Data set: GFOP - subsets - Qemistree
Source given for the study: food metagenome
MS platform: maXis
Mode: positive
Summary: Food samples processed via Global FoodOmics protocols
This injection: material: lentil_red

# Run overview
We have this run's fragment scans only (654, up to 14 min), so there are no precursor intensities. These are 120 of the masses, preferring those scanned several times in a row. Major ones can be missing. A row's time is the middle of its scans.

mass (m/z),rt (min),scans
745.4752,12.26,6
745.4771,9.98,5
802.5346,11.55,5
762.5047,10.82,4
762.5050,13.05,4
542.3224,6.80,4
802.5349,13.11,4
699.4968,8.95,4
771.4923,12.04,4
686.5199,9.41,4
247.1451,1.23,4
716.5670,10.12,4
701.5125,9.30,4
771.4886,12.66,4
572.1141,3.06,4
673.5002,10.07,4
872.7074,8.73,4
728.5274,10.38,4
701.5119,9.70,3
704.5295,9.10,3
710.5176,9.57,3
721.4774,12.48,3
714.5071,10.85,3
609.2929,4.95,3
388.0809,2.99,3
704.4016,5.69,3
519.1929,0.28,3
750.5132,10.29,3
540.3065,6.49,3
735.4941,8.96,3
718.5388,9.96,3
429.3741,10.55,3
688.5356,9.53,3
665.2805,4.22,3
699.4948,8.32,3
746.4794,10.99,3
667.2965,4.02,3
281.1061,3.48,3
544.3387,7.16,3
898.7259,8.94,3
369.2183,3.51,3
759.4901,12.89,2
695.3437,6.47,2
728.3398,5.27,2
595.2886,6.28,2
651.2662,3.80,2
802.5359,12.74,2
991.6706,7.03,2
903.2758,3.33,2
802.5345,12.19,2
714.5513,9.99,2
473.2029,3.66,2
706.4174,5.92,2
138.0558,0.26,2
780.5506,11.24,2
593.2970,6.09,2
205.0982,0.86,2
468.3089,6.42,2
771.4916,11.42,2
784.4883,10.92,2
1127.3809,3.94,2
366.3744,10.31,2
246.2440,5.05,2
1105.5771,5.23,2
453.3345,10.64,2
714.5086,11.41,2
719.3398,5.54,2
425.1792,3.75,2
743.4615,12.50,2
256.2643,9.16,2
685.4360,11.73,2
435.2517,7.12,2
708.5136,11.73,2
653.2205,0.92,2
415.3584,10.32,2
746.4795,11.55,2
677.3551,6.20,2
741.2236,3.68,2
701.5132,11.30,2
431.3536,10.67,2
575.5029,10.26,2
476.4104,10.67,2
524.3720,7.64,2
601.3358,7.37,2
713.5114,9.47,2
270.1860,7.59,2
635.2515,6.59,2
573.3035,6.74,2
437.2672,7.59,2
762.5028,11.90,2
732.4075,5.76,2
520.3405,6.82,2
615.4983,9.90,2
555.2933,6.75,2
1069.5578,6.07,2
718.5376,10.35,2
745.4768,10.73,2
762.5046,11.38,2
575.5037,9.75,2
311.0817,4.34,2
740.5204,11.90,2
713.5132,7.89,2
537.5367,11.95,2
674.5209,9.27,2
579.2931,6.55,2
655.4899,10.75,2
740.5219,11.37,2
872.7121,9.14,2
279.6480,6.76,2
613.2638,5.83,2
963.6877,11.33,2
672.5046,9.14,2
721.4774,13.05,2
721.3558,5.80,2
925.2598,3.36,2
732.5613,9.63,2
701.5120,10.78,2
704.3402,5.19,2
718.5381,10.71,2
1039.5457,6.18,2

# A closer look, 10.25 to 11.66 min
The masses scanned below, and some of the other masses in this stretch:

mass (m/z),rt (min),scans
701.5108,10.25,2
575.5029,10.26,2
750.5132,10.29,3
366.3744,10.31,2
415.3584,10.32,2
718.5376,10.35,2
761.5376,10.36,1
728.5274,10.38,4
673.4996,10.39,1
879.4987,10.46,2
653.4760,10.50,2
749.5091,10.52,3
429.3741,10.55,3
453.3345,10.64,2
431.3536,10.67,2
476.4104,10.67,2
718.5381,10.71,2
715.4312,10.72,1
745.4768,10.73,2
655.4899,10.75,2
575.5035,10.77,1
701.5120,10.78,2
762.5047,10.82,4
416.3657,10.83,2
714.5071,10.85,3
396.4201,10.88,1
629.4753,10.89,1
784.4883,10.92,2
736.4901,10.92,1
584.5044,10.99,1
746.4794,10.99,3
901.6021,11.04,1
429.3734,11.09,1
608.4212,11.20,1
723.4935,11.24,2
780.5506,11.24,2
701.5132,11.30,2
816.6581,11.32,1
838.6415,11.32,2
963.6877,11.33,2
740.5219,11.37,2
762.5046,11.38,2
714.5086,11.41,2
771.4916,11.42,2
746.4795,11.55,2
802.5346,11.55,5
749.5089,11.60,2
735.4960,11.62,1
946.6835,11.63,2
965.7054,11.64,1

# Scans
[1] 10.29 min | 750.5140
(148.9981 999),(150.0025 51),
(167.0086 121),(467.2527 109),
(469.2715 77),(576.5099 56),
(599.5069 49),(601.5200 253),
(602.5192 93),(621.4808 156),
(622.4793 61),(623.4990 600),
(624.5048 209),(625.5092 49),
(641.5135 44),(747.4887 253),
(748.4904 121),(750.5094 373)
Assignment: Best ion formula, uncertain: C42H73NO8P+. A better scan would help confirm this.

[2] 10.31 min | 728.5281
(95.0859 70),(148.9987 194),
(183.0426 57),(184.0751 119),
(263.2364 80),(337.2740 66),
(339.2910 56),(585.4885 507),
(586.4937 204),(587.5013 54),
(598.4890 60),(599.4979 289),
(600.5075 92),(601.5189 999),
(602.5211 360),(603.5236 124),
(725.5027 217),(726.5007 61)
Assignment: Best ion formula, uncertain: C40H75NO8P+. A better scan would help confirm this.
Annotated peaks: 95.0859: C7H11+; 183.0426: C5H12O5P+; 184.0751: C5H15NO4P+; 337.2740: C21H37O3+; 339.2910: C21H39O3+; 585.4885: C38H65O4+; 598.4890: C38H64NO4+

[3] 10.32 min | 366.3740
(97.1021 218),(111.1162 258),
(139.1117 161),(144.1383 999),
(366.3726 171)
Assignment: C24H48NO+; most likely C24H47NO as [M+H]+. No structure assigned.
Annotated peaks: 97.1021: C7H13+; 139.1117: C9H15O+; 144.1383: C8H18NO+; 366.3726: C24H48NO+ precursor

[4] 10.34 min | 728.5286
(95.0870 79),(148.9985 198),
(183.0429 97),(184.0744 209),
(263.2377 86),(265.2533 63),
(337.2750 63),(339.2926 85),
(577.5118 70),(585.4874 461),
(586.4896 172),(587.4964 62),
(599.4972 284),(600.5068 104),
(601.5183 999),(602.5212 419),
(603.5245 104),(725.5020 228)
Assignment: Best ion formula, uncertain: C40H75NO8P+. A better scan would help confirm this.
Annotated peaks: 95.0870: C7H11+; 183.0429: C5H12O5P+; 184.0744: C5H15NO4P+; 263.2377: C18H31O+; 265.2533: C18H33O+; 337.2750: C21H37O3+; 339.2926: C21H39O3+

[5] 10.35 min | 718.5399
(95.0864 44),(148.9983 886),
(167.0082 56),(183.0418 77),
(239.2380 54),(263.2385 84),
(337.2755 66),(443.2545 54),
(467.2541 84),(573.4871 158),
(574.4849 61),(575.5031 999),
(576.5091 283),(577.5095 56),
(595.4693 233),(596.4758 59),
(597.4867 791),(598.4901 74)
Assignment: The ion is C39H77NO8P+.

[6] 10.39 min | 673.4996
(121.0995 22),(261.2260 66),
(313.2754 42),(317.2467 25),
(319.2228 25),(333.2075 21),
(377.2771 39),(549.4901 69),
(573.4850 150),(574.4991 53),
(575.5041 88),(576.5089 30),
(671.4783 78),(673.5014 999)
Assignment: Best ion formula, uncertain: C39H70NaO7+. A better scan would help confirm this.

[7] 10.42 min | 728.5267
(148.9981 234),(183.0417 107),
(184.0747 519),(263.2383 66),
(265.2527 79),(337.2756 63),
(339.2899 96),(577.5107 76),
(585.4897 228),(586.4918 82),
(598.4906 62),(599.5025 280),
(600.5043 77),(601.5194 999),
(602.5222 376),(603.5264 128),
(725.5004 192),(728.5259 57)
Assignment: Lipid: PC 32:3 (C40H74NO8P, [M+H]+). Sum composition; the individual chains are not resolved.
Annotated peaks: 183.0417: C5H12O5P+; 184.0747: C5H15NO4P+; 263.2383: C18H31O+; 265.2527: C18H33O+; 337.2756: C21H37O3+; 339.2899: C21H39O3+; 585.4897: C38H65O4+; 601.5194: C39H69O4+; 728.5259: C40H75NO8P+ precursor

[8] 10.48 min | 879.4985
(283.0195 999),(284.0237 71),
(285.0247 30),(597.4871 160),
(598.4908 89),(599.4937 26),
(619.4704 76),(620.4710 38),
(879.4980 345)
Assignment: Lipid PI 36:5 (C45H77O13P, [M+Na]+); chains and positions are not fixed.
Annotated peaks: 283.0195: C6H13NaO9P+; 879.4980: C45H77NaO13P+ precursor

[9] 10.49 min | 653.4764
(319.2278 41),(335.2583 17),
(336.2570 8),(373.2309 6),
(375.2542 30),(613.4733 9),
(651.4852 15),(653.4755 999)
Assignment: Best ion formula, uncertain: C39H66NaO6+.

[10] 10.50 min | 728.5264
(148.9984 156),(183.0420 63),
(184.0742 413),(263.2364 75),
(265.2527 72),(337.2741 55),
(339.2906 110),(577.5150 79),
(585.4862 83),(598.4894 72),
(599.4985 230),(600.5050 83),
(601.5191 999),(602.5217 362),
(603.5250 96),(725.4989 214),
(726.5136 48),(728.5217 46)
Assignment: Best ion formula, uncertain: C40H75NO8P+. This spectrum alone may not be enough to confirm it.
Annotated peaks: 183.0420: C5H12O5P+; 184.0742: C5H15NO4P+; 265.2527: C18H33O+; 337.2741: C21H37O3+; 339.2906: C21H39O3+; 598.4894: C38H64NO4+; 600.5050: C38H66NO4+; 601.5191: C39H69O4+; 728.5217: C40H75NO8P+ precursor
Structure candidates for C40H71O8P [M+NH4]+, most likely first: CCCCCC=CCC=CCCCCCCCC(=O)OCC(COP(=O)(O)OC)OC(=O)CCCCCCCC=CCC=CCCCCC: 0.23; not listed: 0.77

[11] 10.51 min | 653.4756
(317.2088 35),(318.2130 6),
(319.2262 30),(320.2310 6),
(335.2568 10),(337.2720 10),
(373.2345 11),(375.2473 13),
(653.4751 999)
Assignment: Best ion formula, uncertain: C39H66NaO6+.
Annotated peaks: 317.2088: C18H30NaO3+; 319.2262: C18H32NaO3+; 335.2568: C19H36NaO3+; 337.2720: C19H38NaO3+; 653.4751: C39H66NaO6+ precursor

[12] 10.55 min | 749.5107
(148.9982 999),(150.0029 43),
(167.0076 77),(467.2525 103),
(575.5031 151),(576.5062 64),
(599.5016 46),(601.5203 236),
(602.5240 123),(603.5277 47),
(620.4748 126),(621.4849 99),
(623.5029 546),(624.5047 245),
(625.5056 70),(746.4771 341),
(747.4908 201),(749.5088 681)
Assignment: Tentatively CCCCCC=CCC=CCCCCCCCC(=O)OC(COC(=O)CCCCCCCC=CCCCCCCCC)COP(=O)(O)OCC or a related isomer (C41H75O8P, [M+Na]+).
Annotated peaks: 148.9982: C2H7NaO4P+; 575.5031: C35H68NaO4+; 749.5088: C41H75NaO8P+ precursor

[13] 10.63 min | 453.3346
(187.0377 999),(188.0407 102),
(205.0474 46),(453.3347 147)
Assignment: Best ion formula, uncertain: C28H46NaO3+.
Annotated peaks: 187.0377: C9H8NaO3+; 453.3347: C28H46NaO3+ precursor
Structure candidates for C28H46O3 [M+Na]+, most likely first: Cc1c(O)cc2c(c1C=O)OC(C)(CCCC(C)CCCC(C)CCCC(C)C)CC2: 0.11; Cc1cc(O)c(C=O)c2c1OC(C)(CCCC(C)CCCC(C)CCCC(C)C)CC2: 0.10; CC(=O)c1c(O)ccc2c1OC(C)(CCCC(C)CCCC(C)CCCC(C)C)CC2: 0.06; CC(=O)c1cc2c(cc1O)OC(C)(CCCC(C)CCCC(C)CCCC(C)C)CC2: 0.04; not listed: 0.69

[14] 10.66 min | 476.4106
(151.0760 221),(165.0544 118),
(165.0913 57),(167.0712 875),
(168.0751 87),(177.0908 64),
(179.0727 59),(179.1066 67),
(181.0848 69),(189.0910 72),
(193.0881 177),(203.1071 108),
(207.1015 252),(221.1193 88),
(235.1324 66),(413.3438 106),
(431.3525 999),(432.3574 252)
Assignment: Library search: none. Tentative formulas, best first: C30H54NO3+ 0.75. Assuming C30H54NO3+: fragments: 431.3525 C28H47O3+, 413.3438 C28H45O2+, 221.1193 C13H17O3+, 203.1071 C13H15O2+, 193.0881 C11H13O3+, 189.0910 C12H13O2+, 179.1066 C11H15O2+, 179.0727 C10H11O3+, 167.0712 C9H11O3+, 165.0913 C10H13O2+, 151.0760 C9H11O2+. Mass differences fit C2H7N to 431.3525.

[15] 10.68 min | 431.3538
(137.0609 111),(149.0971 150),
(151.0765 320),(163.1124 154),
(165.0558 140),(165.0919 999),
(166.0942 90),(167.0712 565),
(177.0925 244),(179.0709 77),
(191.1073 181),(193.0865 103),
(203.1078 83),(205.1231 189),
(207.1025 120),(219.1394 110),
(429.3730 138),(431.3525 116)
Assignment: Best ion formula, uncertain: C28H47O3+. A better scan would help confirm this.
Annotated peaks: 137.0609: C8H9O2+; 149.0971: C10H13O+; 151.0765: C9H11O2+; 163.1124: C11H15O+; 165.0558: C9H9O3+; 165.0919: C10H13O2+; 167.0712: C9H11O3+; 177.0925: C11H13O2+; 179.0709: C10H11O3+; 191.1073: C12H15O2+; 193.0865: C11H13O3+; 203.1078: C13H15O2+; 205.1231: C13H17O2+; 207.1025: C12H15O3+; 219.1394: C14H19O2+; 431.3525: C28H47O3+ precursor
Structure candidates for C28H46O3 [M+H]+, most likely first: CC1=C(C)C2=C(CCC(C)(CCCC(C)CCCC(C)CCCC(C)C)O2)C(=O)C1=O: 0.07; CC(=CCC1=C(O)C(C)=C(C)C(=O)C1=O)CCCC(C)CCCC(C)CCCC(C)C: 0.04; Cc1c(O)cc2c(c1C)OC(C)(CCCC(C)CCCC(C)CCCC(C)C)CC2=O: 0.03; not listed: 0.86

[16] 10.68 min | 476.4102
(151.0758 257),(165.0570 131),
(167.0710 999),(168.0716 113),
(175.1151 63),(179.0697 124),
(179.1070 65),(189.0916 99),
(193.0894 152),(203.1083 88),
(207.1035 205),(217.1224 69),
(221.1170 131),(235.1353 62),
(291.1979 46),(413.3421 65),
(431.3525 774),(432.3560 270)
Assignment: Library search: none. Tentative formulas, best first: C30H54NO3+ 0.74. Top candidate: [M+H]+ of C30H53NO3. Assuming C30H54NO3+: fragments: 431.3525 C28H47O3+, 413.3421 C28H45O2+, 291.1979 C18H27O3+, 235.1353 C14H19O3+, 217.1224 C14H17O2+, 207.1035 C12H15O3+, 203.1083 C13H15O2+, 189.0916 C12H13O2+, 179.1070 C11H15O2+, 167.0710 C9H11O3+, 151.0758 C9H11O2+. Mass differences fit C2H7N to 431.3525.

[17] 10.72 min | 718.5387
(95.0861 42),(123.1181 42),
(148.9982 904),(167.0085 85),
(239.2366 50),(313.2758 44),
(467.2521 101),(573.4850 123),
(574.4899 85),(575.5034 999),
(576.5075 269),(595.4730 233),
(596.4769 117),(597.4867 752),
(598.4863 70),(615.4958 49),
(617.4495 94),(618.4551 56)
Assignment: Tentatively 1-palmitoyl-2-linoleoyl-glycero-3-phosphoethanol, CCCCCC=CCC=CCCCCCCCC(=O)OC(COC(=O)CCCCCCCCCCCCCCC)COP(=O)(O)OCC or a related isomer (C39H73O8P, [M+NH4]+).
Annotated peaks: 95.0861: C7H11+; 123.1181: C9H15+; 313.2758: C19H37O3+; 574.4899: C36H64NO4+; 575.5034: C37H67O4+; 595.4730: C32H68O7P+; 597.4867: C32H70O7P+; 618.4551: C33H65NO7P+

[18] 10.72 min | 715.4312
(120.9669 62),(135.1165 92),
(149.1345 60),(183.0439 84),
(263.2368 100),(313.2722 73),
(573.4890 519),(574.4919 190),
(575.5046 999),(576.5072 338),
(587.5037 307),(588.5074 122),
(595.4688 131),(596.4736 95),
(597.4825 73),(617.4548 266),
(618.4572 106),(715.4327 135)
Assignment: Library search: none. No confident formula. Mass differences fit H3PO4 to 617.4548. Small ions: 149.1345 C11H17+.

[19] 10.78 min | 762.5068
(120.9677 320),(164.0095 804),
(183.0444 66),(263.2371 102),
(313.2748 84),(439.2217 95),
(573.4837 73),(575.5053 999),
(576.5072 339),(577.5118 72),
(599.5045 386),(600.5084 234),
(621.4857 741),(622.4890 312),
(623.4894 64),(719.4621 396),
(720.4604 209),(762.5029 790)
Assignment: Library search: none. No confident formula. Mass differences fit C3H6 to 720.4604.

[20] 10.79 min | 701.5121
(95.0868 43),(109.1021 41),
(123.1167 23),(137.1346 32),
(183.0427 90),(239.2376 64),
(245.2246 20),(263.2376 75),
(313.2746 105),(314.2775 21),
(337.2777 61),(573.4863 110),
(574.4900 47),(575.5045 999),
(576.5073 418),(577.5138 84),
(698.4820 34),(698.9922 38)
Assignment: Elutes with scan 17, and together they fit one molecule, C39H73O8P, as [M+NH4]+ there and [M+H]+ here. Tentatively 1-palmitoyl-2-linoleoyl-glycero-3-phosphoethanol, CCCCCC=CCC=CCCCCCCCC(=O)OC(COC(=O)CCCCCCCCCCCCCCC)COP(=O)(O)OCC or a related isomer (C39H73O8P, [M+H]+).
Annotated peaks: 95.0868: C7H11+; 109.1021: C8H13+; 183.0427: C5H12O5P+; 239.2376: C16H31O+; 263.2376: C18H31O+; 313.2746: C19H37O3+; 337.2777: C21H37O3+; 575.5045: C37H67O4+

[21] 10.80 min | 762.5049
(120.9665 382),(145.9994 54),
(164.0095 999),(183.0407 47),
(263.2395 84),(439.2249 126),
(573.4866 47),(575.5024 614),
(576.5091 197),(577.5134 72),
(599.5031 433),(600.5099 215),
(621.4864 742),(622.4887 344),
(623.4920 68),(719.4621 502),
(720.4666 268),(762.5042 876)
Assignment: Best ion formula, uncertain: C41H74NNaO8P+.
Annotated peaks: 145.9994: C2H6NNaO3P+; 164.0095: C2H8NNaO4P+; 263.2395: C18H31O+; 621.4864: C39H66NaO4+; 719.4621: C39H69NaO8P+ loss of C2H5N; 720.4666: C38H68NNaO8P+ loss of C3H6; 762.5042: C41H74NNaO8P+ precursor

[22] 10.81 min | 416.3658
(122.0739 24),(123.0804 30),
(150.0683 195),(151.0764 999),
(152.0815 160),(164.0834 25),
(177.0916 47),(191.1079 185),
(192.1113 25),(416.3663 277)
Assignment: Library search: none. Tentative formulas, best first: C24H51NO2P+ 0.08.

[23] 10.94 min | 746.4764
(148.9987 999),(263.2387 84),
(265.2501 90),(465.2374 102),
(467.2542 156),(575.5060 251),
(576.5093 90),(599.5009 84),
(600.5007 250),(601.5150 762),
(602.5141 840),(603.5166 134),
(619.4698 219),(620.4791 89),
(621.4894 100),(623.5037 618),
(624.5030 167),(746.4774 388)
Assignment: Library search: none. No confident formula.

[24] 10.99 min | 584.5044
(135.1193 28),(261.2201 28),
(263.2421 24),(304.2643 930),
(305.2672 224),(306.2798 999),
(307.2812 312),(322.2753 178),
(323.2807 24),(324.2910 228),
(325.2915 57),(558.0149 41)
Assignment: C38H66NO3+; most likely C38H65NO3 as [M+H]+. No structure assigned.
Annotated peaks: 304.2643: C20H34NO+; 306.2798: C20H36NO+; 322.2753: C20H36NO2+; 324.2910: C20H38NO2+
Structure candidates for C38H65NO3 [M+H]+, most likely first: CCC=CCC=CCC=CCCCCCCCC(=O)NCCOC(=O)CCCCCCCC=CCC=CCCCCC (in silico): 0.11; not listed: 0.89

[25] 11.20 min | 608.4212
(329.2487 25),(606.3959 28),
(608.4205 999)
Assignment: Best ion formula, uncertain: C36H60NNaO3P+. This ion alone may not settle the call.

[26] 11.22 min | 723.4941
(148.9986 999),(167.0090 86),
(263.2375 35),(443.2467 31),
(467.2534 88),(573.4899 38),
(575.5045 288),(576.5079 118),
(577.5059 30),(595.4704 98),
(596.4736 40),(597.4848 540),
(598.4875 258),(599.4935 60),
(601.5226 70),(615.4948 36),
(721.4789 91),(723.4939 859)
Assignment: Tentatively CCCCCC=CCC=CCCCCCCCC(=O)OCC(COP(=O)(O)OCC)OC(=O)CCCCCCCCCCCCCCC or a related isomer (C39H73O8P, [M+Na]+). Class: Glycerophospholipids.
Annotated peaks: 148.9986: C2H7NaO4P+; 167.0090: C2H9NaO5P+; 467.2534: C23H41NaO6P+; 601.5226: C37H70NaO4+; 723.4939: C39H73NaO8P+ precursor

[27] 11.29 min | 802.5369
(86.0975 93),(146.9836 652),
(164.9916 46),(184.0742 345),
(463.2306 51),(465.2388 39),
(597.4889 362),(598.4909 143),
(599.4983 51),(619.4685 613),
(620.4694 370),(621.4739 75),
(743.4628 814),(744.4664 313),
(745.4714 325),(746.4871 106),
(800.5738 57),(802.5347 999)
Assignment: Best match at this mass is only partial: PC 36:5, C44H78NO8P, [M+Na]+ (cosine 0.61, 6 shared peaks). No confident formula. Small ions: 86.0975 C5H12N+.

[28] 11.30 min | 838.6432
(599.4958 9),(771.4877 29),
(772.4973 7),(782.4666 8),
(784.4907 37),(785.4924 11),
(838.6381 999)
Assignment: The ion is C46H89NNaO10+. This ion alone may not settle the call.

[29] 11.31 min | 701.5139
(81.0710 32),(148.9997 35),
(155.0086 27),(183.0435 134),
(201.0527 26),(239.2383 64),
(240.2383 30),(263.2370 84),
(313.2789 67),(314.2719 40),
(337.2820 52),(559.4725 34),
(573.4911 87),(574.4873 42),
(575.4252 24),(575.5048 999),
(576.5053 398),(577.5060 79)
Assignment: Tentatively 1-palmitoyl-2-linoleoyl-glycero-3-phosphoethanol, CCCCCC=CCC=CCCCCCCCC(=O)OC(COC(=O)CCCCCCCCCCCCCCC)COP(=O)(O)OCC or a related isomer (C39H73O8P, [M+H]+).
Annotated peaks: 183.0435: C5H12O5P+; 239.2383: C16H31O+; 263.2370: C18H31O+; 573.4911: C37H65O4+; 575.5048: C37H67O4+

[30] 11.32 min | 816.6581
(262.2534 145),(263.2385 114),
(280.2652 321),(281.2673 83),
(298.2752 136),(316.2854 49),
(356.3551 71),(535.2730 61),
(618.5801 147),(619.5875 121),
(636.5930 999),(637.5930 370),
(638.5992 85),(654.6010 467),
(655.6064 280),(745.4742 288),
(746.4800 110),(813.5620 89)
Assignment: Tentatively the lipid HexCer 40:1;O4 (C46H89NO10, [M+H]+).
Annotated peaks: 262.2534: C18H32N+; 263.2385: C18H31O+; 280.2652: C18H34NO+; 298.2752: C18H36NO2+; 316.2854: C18H38NO3+; 356.3551: C22H46NO2+; 618.5801: C44H74O+•; 619.5875: C44H75O+; 636.5930: C40H78NO4+; 637.5930: C44H77O2+; 654.6010: C44H78O3+•; 655.6064: C44H79O3+

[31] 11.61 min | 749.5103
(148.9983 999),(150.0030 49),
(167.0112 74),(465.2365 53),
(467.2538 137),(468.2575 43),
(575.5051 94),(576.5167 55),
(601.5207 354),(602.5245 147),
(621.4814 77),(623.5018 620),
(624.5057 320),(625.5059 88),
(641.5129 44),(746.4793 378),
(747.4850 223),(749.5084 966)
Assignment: C41H75NaO8P+; most likely C41H75O8P as [M+Na]+. No structure assigned.
Annotated peaks: 148.9983: C2H7NaO4P+; 467.2538: C23H41NaO6P+; 641.5129: C39H70NaO5+; 749.5084: C41H75NaO8P+ precursor

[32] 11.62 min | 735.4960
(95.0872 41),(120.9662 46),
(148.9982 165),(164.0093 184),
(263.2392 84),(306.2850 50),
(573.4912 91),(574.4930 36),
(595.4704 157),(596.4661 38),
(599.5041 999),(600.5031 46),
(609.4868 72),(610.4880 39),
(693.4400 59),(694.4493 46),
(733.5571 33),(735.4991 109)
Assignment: C40H73NaO8P+; most likely C40H73O8P as [M+Na]+. No structure assigned.
Annotated peaks: 95.0872: C7H11+; 148.9982: C2H7NaO4P+; 164.0093: C6H5NaO4+•; 263.2392: C18H31O+; 735.4991: C40H73NaO8P+ precursor
Structure candidates for C40H73O8P [M+Na]+, most likely first: CCCCCC=CCC=CCCCCCCCCCC(=O)OC(COC(=O)CCCCCCCC=CCCCCC)COP(=O)(O)OCC: 0.08; CCCCCCC=CCC=CCCCCCCCC(=O)OC(COC(=O)CCCCCCCC=CCCCCCC)COP(=O)(O)OCC: 0.07; CCCCCC=CCC=CCCCCCCCC(=O)OC(COC(=O)CCCCCCCC=CCCCCCCC)COP(=O)(O)OCC: 0.06; CCCCC=CCCCCCCCC(=O)OCC(COP(=O)(O)OCC)OC(=O)CCCCCCCCCC=CCC=CCCCCCC: 0.05; CCCC=CCCCCCCCC(=O)OCC(COP(=O)(O)OCC)OC(=O)CCCCCCCCCCCC=CCC=CCCCCC: 0.03; not listed: 0.71

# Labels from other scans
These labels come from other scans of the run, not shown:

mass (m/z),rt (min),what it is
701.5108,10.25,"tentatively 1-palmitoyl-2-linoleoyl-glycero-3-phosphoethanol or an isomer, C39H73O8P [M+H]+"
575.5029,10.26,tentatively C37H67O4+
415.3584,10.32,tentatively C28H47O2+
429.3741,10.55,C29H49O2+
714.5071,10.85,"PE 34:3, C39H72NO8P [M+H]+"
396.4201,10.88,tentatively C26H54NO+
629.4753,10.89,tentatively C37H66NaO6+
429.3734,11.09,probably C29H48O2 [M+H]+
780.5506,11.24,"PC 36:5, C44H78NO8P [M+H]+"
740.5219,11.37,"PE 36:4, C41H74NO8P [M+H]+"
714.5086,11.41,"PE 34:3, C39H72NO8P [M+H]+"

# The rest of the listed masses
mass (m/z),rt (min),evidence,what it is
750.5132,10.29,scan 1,tentatively C42H73NO8P+
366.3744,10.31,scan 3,probably C24H47NO [M+H]+
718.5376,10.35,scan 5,probably C39H77NO8P+
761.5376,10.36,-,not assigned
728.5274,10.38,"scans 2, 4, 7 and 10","PC 32:3, C40H74NO8P [M+H]+"
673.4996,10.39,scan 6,tentatively C39H70NaO7+
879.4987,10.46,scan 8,"PI 36:5, C45H77O13P [M+Na]+"
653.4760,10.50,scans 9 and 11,tentatively C39H66NaO6+
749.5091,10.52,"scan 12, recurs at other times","tentatively CCCCCC=CCC=CCCCCCCCC(=O)OC(COC(=O)CCCCCCCC=CCCCCCCCC)COP(=O)(O)OCC or an isomer, C41H75O8P [M+Na]+ (perhaps background, or a peak's tail)"
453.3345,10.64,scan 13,tentatively C28H46NaO3+
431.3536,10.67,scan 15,tentatively C28H47O3+
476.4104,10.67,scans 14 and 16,not assigned
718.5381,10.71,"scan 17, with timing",probably [M+NH4]+ of the molecule that gives 701.5120 (C39H73O8P)
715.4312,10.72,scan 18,not assigned
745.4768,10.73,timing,probably [M+2Na-H]+ of the molecule that gives 701.5120 (C39H73O8P)
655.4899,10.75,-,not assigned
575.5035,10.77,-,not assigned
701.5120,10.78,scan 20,"tentatively 1-palmitoyl-2-linoleoyl-glycero-3-phosphoethanol or an isomer, C39H73O8P [M+H]+"
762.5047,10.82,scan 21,tentatively C41H74NNaO8P+
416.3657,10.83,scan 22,not assigned
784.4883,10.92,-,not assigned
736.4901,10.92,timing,probably [M+Na]+ of the molecule that gives 714.5071 (PE 34:3)
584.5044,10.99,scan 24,probably C38H65NO3 [M+H]+
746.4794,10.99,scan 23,not assigned
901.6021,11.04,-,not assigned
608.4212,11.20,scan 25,tentatively C36H60NNaO3P+
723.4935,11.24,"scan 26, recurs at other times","tentatively CCCCCC=CCC=CCCCCCCCC(=O)OCC(COP(=O)(O)OCC)OC(=O)CCCCCCCCCCCCCCC or an isomer, C39H73O8P [M+Na]+ (perhaps background, or a peak's tail)"
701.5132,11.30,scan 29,"tentatively 1-palmitoyl-2-linoleoyl-glycero-3-phosphoethanol or an isomer, C39H73O8P [M+H]+"
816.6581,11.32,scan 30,"tentatively HexCer 40:1;O4, C46H89NO10 [M+H]+"
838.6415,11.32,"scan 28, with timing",probably [M+Na]+ of the molecule that gives 816.6581 (tentatively HexCer 40:1;O4)
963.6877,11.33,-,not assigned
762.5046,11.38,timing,probably [M+Na]+ of the molecule that gives 740.5219 (PE 36:4)
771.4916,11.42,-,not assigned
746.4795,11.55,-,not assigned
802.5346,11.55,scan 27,not assigned
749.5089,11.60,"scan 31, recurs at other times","probably C41H75O8P [M+Na]+ (perhaps background, or a peak's tail)"
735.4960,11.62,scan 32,probably C40H73O8P [M+Na]+
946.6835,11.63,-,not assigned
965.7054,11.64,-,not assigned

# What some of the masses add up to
- At 10.78 min, 3 masses probably come from one molecule, tentatively 1-palmitoyl-2-linoleoyl-glycero-3-phosphoethanol or an isomer (C39H73O8P): 701.5120 [M+H]+, 718.5381 [M+NH4]+ and 745.4768 [M+2Na-H]+.
- At 10.85 min, 2 masses probably come from one molecule, PE 34:3 (C39H72NO8P): 714.5071 [M+H]+ and 736.4901 [M+Na]+.
- At 11.32 min, 2 masses probably come from one molecule, tentatively HexCer 40:1;O4 (C46H89NO10): 816.6581 [M+H]+ and 838.6415 [M+Na]+.
- At 11.37 min, 2 masses probably come from one molecule, PE 36:4 (C41H74NO8P): 740.5219 [M+H]+ and 762.5046 [M+Na]+.